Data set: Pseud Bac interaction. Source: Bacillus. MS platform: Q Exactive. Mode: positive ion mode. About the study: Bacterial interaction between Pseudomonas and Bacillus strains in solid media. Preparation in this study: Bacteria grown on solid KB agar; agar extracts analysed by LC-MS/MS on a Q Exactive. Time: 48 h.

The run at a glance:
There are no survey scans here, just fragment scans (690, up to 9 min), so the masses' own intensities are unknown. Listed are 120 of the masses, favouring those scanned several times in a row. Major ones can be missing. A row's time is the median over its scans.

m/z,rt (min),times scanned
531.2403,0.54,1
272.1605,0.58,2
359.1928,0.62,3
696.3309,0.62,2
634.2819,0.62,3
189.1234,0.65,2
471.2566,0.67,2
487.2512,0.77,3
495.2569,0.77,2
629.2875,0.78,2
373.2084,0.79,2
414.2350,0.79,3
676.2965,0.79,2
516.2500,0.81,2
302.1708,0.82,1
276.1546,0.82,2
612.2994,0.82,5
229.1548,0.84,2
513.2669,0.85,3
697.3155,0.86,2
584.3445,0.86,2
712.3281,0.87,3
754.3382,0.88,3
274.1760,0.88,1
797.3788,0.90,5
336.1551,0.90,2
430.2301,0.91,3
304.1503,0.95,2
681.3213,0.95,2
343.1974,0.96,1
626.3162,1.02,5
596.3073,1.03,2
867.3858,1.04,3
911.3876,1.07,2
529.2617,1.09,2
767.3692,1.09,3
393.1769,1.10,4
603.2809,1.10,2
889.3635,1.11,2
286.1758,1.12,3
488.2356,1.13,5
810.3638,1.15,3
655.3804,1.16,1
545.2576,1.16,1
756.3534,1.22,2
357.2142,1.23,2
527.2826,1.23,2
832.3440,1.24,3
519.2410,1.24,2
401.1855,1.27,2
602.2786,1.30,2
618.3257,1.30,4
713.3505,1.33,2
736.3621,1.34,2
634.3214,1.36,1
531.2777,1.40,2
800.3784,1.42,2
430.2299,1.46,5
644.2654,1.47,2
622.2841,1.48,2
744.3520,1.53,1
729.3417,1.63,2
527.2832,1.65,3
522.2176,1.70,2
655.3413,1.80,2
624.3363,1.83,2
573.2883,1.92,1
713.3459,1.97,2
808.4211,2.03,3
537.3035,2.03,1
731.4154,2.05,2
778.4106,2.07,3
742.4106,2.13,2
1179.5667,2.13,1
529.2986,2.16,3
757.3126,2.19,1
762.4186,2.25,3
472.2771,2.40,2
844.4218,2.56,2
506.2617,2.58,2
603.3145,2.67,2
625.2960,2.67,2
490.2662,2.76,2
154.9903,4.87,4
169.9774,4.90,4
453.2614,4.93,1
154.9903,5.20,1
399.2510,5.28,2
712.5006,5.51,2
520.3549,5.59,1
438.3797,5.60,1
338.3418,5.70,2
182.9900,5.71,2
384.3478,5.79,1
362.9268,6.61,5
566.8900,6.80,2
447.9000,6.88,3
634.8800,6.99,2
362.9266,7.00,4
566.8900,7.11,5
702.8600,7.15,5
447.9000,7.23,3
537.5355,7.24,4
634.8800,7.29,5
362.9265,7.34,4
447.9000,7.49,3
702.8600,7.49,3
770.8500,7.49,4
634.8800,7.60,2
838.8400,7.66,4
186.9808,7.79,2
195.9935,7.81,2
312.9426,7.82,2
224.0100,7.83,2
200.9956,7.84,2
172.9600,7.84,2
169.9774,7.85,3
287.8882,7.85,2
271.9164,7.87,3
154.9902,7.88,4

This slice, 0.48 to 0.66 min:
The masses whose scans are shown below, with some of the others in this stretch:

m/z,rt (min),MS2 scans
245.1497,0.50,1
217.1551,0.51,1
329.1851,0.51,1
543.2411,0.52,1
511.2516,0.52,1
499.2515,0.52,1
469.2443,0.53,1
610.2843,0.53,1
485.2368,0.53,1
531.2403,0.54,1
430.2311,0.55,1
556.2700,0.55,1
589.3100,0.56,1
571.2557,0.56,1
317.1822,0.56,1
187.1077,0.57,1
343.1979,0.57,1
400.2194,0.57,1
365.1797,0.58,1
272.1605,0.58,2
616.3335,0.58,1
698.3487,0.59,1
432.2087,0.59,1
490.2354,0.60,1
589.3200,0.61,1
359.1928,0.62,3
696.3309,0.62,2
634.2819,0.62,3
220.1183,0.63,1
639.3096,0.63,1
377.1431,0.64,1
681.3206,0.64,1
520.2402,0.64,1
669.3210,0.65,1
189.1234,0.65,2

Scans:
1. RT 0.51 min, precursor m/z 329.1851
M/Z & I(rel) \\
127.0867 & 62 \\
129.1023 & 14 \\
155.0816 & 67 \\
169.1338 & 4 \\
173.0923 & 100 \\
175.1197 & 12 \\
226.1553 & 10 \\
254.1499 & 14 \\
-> Small ions: 173.0923 C7H13N2O3+, 129.1023 C6H13N2O+. Ranked ion formulas (unconfirmed): C19H25N2O3+ 0.44. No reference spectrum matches.

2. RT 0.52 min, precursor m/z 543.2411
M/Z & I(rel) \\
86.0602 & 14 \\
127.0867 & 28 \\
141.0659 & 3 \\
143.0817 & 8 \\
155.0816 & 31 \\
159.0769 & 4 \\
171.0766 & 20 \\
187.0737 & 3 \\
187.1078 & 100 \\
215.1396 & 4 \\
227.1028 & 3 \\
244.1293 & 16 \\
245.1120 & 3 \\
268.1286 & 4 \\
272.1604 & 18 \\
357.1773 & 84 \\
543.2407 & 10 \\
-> Ion C22H35N6O10+, likely [M+H]+ of C22H34N6O10; structure open. A better scan would help confirm this.
Candidates for C22H34N6O10 [M+H]+, with the chance of each:
0.11 CC(NC(=O)CNC(=O)C(CCC(=O)O)NC(=O)C1CCCN1C(=O)CNC(=O)C1CC(O)CN1)C(=O)O (in silico)
0.89 not listed
Peak formulas, by exact mass:
543.2407 = C22H35N6O10+ precursor
357.1773 = C15H25N4O6+
272.1604 = C12H22N3O4+
268.1286 = C12H18N3O4+
244.1293 = C10H18N3O4+
215.1396 = C10H19N2O3+
187.1078 = C8H15N2O3+
143.0817 = C6H11N2O2+
86.0602 = C4H8NO+

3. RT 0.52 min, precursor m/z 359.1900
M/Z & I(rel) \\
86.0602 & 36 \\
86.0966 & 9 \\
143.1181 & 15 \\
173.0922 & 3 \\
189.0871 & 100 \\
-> Small ions: 143.1181 C7H15N2O+, 86.0966 C5H12N+, 86.0602 C4H8NO+. Formula: undetermined. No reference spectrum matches.

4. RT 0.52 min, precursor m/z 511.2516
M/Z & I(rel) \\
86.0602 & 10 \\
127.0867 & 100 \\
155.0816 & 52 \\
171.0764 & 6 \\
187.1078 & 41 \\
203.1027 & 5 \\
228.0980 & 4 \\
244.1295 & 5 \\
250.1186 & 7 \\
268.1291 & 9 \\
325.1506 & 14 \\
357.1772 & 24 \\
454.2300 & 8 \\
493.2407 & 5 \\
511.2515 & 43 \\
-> [M+H]+ of C22H34N6O8; a weak lead is CC(NC(=O)C1CCCN1C(=O)CNC(=O)C1CC(O)CN1C(=O)C1CCCN1C(=O)CN)C(=O)O or something close to it. Class: Polypeptides.
Peak formulas, by exact mass:
511.2515 = C22H35N6O8+ precursor
493.2407 = C22H33N6O7+ (H2O lost)
454.2300 = C20H32N5O7+ (C2H3NO lost)
357.1772 = C15H25N4O6+
325.1506 = C14H21N4O5+
268.1291 = C12H18N3O4+
250.1186 = C12H16N3O3+
244.1295 = C10H18N3O4+
203.1027 = C8H15N2O4+
187.1078 = C8H15N2O3+
86.0602 = C4H8NO+

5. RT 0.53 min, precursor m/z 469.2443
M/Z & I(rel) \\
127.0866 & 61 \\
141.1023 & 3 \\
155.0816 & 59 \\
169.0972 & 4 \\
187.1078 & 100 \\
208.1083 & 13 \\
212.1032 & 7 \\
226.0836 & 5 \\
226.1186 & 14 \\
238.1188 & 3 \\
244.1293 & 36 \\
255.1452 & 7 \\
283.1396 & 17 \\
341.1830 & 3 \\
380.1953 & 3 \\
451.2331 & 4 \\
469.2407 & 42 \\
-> Ranked ion formulas (unconfirmed): C25H33N4O5+ 0.47. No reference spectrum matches.

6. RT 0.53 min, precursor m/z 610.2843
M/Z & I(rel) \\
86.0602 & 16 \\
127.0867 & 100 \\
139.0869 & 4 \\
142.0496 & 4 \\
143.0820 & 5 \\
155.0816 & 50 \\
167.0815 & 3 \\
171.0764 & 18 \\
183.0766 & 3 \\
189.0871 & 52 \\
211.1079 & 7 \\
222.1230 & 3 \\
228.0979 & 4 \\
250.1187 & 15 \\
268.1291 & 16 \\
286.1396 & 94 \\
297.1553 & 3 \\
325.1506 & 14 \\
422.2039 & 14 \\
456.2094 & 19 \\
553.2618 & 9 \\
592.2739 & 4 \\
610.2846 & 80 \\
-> [M+H]+ of C26H39N7O10; a weak lead is NCC(=O)N1CCCC1C(=O)N1CC(O)CC1C(=O)NCC(=O)N1CCCC1C(=O)N1CC(O)CC1C(=O)NCC(=O)O or something close to it.
Peak formulas, by exact mass:
610.2846 = C26H40N7O10+ precursor
553.2618 = C24H37N6O9+ (C2H3NO lost)
456.2094 = C19H30N5O8+
286.1396 = C12H20N3O5+
268.1291 = C12H18N3O4+
250.1187 = C12H16N3O3+
228.0979 = C9H14N3O4+
211.1079 = C10H15N2O3+
189.0871 = C7H13N2O4+
143.0820 = C6H11N2O2+
86.0602 = C4H8NO+

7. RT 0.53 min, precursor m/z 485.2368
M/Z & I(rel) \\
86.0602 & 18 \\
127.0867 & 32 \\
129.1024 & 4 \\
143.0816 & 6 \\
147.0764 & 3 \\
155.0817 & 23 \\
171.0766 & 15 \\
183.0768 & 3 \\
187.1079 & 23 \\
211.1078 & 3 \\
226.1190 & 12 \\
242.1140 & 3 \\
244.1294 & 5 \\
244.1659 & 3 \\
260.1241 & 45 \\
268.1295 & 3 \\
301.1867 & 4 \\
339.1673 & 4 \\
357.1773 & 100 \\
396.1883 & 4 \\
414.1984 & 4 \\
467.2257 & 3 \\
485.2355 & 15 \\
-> Ion C20H33N6O8+, likely [M+H]+ of C20H32N6O8; structure open.
Peak formulas, by exact mass:
485.2355 = C20H33N6O8+ precursor
357.1773 = C15H25N4O6+
260.1241 = C10H18N3O5+
244.1294 = C10H18N3O4+
226.1190 = C10H16N3O3+
187.1079 = C8H15N2O3+
143.0816 = C6H11N2O2+
129.1024 = C6H13N2O+
86.0602 = C4H8NO+

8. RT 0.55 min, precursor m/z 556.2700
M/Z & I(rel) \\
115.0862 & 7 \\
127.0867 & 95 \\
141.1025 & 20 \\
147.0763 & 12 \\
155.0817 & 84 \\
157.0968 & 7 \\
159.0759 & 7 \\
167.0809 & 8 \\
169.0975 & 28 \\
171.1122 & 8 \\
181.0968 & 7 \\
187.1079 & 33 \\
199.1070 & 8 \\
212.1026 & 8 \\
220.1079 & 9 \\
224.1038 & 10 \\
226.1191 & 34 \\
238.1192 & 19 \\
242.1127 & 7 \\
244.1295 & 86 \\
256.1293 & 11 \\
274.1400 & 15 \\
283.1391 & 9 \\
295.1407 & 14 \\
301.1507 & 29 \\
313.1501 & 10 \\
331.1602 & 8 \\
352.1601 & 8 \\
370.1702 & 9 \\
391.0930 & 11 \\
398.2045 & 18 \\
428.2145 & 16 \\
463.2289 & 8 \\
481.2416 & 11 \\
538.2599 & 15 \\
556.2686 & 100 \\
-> Precursor loses H2O to 538.2599. Small ions: 169.0975 C8H13N2O2+, 159.0759 C6H11N2O3+, 147.0763 C5H11N2O3+, 141.1025 C7H13N2O+, 115.0862 C5H11N2O+. Ranked ion formulas (unconfirmed): C22H42N3O13+ 0.31. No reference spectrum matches.

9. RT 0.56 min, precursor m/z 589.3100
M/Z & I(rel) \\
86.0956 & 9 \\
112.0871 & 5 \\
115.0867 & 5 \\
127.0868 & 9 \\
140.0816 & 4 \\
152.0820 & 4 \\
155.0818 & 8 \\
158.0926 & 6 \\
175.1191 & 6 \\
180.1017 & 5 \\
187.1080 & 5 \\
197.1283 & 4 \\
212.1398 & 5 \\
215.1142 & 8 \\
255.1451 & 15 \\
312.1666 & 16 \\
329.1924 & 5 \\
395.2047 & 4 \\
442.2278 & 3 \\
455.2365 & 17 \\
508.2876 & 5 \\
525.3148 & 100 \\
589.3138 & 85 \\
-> Best ion formula, uncertain: C24H45N8O7S+.
Peak formulas, by exact mass:
589.3138 = C24H45N8O7S+ precursor
525.3148 = C23H41N8O6+ (CH4OS lost)
508.2876 = C23H38N7O6+
455.2365 = C18H31N8O6+
395.2047 = C17H27N6O5+
312.1666 = C13H22N5O4+
255.1451 = C11H19N4O3+
215.1142 = C8H15N4O3+
212.1398 = C10H18N3O2+
187.1080 = C8H15N2O3+
180.1017 = C10H14NO2+
175.1191 = C6H15N4O2+
158.0926 = C6H12N3O2+
140.0816 = C6H10N3O+
115.0867 = C5H11N2O+
112.0871 = C5H10N3+
86.0956 = C5H12N+

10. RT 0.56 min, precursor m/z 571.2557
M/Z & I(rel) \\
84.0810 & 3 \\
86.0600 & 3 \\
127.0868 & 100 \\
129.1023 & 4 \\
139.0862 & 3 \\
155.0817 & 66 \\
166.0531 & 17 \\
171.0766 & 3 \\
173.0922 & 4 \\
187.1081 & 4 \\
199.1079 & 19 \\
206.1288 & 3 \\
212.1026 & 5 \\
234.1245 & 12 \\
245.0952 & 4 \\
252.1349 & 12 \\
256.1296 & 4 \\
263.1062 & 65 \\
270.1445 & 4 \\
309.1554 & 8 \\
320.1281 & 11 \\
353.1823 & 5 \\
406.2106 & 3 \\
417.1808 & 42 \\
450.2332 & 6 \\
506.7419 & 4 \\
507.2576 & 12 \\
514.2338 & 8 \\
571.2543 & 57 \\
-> Best ion formula, uncertain: C24H39N6O8S+. This spectrum alone may not be enough to confirm it.
Peak formulas, by exact mass:
571.2543 = C24H39N6O8S+ precursor
514.2338 = C22H36N5O7S+ (C2H3NO lost)
507.2576 = C23H35N6O7+ (CH4OS lost)
417.1808 = C17H29N4O6S+
353.1823 = C16H25N4O5+
320.1281 = C12H22N3O5S+
252.1349 = C12H18N3O3+
234.1245 = C12H16N3O2+
212.1026 = C9H14N3O3+
199.1079 = C9H15N2O3+
187.1081 = C8H15N2O3+
166.0531 = C5H12NO3S+

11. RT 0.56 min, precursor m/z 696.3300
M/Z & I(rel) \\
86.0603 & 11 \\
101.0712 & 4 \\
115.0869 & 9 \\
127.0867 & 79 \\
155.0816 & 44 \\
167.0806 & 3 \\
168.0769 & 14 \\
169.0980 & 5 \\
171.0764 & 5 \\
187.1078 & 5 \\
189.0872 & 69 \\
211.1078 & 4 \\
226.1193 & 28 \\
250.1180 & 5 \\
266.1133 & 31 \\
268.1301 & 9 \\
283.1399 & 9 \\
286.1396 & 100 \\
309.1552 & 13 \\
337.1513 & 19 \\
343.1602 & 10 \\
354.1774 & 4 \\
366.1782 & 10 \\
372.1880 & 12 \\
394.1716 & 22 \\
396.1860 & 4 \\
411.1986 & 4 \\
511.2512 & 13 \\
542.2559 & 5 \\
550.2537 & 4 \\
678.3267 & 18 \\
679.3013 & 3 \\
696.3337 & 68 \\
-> Ion C29H46N9O11+, likely [M+H]+ of C29H45N9O11; structure open. A better scan would help confirm this.
Candidates for C29H45N9O11 [M+H]+, with the chance of each:
0.15 CC(NC(=O)CNC(=O)C(CCC(N)=O)NC(=O)C1CCCN1C(=O)CNC(=O)C1CC(O)CN1C(=O)C1CCCN1C(=O)CN)C(=O)O (in silico)
0.85 not listed
Peak formulas, by exact mass:
696.3337 = C29H46N9O11+ precursor
542.2559 = C22H36N7O9+
511.2512 = C22H35N6O8+
396.1860 = C16H30NO10+
286.1396 = C12H20N3O5+
266.1133 = C12H16N3O4+
250.1180 = C12H16N3O3+
226.1193 = C10H16N3O3+
189.0872 = C7H13N2O4+
187.1078 = C8H15N2O3+
169.0980 = C8H13N2O2+
168.0769 = C7H10N3O2+
115.0869 = C5H11N2O+
86.0603 = C4H8NO+

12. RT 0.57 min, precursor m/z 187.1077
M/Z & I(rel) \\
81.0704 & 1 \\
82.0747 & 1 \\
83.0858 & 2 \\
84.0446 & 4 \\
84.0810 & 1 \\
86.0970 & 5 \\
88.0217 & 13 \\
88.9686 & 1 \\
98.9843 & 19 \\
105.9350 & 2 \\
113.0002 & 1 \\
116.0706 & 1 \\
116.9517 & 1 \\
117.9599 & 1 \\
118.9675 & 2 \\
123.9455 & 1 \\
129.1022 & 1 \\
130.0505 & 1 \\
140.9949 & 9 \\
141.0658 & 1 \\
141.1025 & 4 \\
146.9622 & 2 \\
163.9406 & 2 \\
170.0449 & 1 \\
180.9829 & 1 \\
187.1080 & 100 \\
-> The ion is C8H15N2O3+. Possibly formed in the source.

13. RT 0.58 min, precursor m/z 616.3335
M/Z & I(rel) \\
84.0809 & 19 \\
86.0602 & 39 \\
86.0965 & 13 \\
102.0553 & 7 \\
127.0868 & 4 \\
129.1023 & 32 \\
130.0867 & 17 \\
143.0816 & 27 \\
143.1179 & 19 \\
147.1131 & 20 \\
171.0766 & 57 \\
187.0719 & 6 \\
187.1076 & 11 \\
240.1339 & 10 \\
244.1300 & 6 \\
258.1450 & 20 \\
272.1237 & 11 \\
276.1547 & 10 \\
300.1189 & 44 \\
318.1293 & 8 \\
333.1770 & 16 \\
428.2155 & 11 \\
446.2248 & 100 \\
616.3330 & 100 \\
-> Small ions: 147.1131 C6H15N2O2+, 143.1179 C7H15N2O+, 143.0816 C6H11N2O2+, 130.0867 C6H12NO2+, 129.1023 C6H13N2O+, 102.0553 C4H8NO2+, 86.0965 C5H12N+, 86.0602 C4H8NO+, 84.0809 C5H10N+. Formula: undetermined. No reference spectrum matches.

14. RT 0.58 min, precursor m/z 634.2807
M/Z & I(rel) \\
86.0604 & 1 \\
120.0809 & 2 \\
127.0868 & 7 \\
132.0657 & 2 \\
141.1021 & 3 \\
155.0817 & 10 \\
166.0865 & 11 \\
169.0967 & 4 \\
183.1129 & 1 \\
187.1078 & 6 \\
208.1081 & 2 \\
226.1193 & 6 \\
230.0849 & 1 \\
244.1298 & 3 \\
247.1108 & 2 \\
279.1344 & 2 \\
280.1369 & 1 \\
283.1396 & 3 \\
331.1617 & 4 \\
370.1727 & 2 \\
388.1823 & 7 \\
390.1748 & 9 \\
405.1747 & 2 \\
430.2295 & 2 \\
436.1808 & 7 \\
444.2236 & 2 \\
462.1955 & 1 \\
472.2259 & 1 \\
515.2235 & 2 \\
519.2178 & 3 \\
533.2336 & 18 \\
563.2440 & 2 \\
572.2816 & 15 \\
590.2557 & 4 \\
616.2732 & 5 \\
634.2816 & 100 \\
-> Ion C26H41N7NaO10+, likely [M+Na]+ of C26H41N7O10; structure open. This ion alone may not settle the call.
Peak formulas, by exact mass:
634.2816 = C26H41N7NaO10+ precursor
572.2816 = C25H39N7NaO7+ (CH2O3 lost)
563.2440 = C23H36N6NaO9+ (C3H5NO lost)
533.2336 = C22H34N6NaO8+
519.2178 = C21H32N6NaO8+
472.2259 = C19H35N3NaO9+
436.1808 = C17H27N5NaO7+
430.2295 = C18H32N5O7+
388.1823 = C15H26N5O7+
331.1617 = C13H23N4O6+
247.1108 = C16H13N3+•
226.1193 = C10H16N3O3+
208.1081 = C10H14N3O2+
187.1078 = C8H15N2O3+
183.1129 = C9H15N2O2+
169.0967 = C8H13N2O2+
166.0865 = C9H12NO2+
141.1021 = C7H13N2O+
132.0657 = C5H10NO3+
120.0809 = C8H10N+
86.0604 = C4H8NO+

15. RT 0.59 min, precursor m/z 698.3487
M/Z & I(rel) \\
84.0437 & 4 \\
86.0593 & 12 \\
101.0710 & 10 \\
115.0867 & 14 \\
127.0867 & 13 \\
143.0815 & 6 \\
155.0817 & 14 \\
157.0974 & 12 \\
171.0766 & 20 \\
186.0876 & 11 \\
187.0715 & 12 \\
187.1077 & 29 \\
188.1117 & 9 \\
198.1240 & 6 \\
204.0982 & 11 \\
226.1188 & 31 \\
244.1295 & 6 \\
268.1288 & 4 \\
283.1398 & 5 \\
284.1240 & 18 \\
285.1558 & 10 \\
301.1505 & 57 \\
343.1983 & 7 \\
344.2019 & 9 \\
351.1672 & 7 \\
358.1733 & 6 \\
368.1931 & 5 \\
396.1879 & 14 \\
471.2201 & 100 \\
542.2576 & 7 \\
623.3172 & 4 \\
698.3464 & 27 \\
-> Ion C29H48N9O11+, likely [M+H]+ of C29H47N9O11; structure open.
Peak formulas, by exact mass:
698.3464 = C29H48N9O11+ precursor
542.2576 = C22H36N7O9+
471.2201 = C19H31N6O8+
285.1558 = C12H21N4O4+
284.1240 = C12H18N3O5+
244.1295 = C10H18N3O4+
226.1188 = C10H16N3O3+
204.0982 = C7H14N3O4+
198.1240 = C9H16N3O2+
187.1077 = C8H15N2O3+
187.0715 = C7H11N2O4+
186.0876 = C7H12N3O3+
157.0974 = C7H13N2O2+
143.0815 = C6H11N2O2+
115.0867 = C5H11N2O+
101.0710 = C4H9N2O+
86.0593 = C4H8NO+

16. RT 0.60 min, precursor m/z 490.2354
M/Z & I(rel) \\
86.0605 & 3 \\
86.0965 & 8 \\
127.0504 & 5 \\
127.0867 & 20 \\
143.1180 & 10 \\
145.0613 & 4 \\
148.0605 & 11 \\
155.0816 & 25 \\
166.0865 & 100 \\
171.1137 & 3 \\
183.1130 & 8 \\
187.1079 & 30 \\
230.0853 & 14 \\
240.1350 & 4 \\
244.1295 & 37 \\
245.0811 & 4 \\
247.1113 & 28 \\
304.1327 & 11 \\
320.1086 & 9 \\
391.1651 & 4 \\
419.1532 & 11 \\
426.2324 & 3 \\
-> Ranked ion formulas (unconfirmed): C25H33FN3O6+ 0.85. Top candidate: [M+H]+ of C25H32FN3O6. Under C25H33FN3O6+: fragments: 391.1651 C23H23N2O4+, 247.1113 C18H15O+, 187.1079 C8H15N2O3+, 183.1130 C9H15N2O2+, 148.0605 C5H10NO4+, 143.1180 C7H15N2O+, 127.0504 C5H7N2O2+, 86.0965 C5H12N+. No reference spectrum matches.

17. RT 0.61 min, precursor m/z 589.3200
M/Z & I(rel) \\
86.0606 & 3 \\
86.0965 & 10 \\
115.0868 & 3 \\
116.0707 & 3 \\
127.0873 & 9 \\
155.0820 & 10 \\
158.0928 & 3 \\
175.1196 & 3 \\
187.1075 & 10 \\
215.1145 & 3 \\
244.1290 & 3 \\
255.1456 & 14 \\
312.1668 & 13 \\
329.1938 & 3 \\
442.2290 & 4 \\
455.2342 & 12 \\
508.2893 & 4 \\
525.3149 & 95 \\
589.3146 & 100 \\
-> Small ions: 86.0965 C5H12N+. Formula: undetermined. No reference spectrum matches.

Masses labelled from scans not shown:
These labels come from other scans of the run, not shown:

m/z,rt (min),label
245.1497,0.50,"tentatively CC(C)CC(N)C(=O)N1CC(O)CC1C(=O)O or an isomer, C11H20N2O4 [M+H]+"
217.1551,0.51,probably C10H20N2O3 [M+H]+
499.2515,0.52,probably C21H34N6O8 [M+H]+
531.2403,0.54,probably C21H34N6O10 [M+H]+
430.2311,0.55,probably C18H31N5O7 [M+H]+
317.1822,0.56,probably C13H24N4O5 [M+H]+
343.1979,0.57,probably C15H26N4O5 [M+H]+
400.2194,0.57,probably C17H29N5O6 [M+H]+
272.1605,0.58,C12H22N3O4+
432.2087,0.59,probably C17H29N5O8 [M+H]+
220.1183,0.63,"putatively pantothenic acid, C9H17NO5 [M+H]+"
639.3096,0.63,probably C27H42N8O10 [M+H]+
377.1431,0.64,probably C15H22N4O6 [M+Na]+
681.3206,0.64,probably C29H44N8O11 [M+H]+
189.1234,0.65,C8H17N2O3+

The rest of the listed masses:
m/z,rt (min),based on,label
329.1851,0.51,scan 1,no label
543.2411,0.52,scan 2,probably C22H34N6O10 [M+H]+
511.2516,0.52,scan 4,"tentatively CC(NC(=O)C1CCCN1C(=O)CNC(=O)C1CC(O)CN1C(=O)C1CCCN1C(=O)CN)C(=O)O or an isomer, C22H34N6O8 [M+H]+"
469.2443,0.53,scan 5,no label
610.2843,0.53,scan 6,"tentatively NCC(=O)N1CCCC1C(=O)N1CC(O)CC1C(=O)NCC(=O)N1CCCC1C(=O)N1CC(O)CC1C(=O)NCC(=O)O or an isomer, C26H39N7O10 [M+H]+"
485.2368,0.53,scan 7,probably C20H32N6O8 [M+H]+
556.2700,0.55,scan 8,no label
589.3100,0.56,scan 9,tentatively C24H45N8O7S+
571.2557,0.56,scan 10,tentatively C24H39N6O8S+
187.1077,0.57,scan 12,probably C8H15N2O3+
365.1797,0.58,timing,probably [M+Na]+ of the molecule that gives 343.1979 (C15H26N4O5)
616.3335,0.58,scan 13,no label
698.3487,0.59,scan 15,probably C29H47N9O11 [M+H]+
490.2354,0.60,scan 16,no label
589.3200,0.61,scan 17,no label
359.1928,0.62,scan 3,no label
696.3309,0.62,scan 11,probably C29H45N9O11 [M+H]+
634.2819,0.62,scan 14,probably C26H41N7O10 [M+Na]+
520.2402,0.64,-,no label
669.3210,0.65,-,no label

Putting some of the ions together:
- At 0.57 min, 2 masses probably come from one molecule, C15H26N4O5: 343.1979 [M+H]+ and 365.1797 [M+Na]+.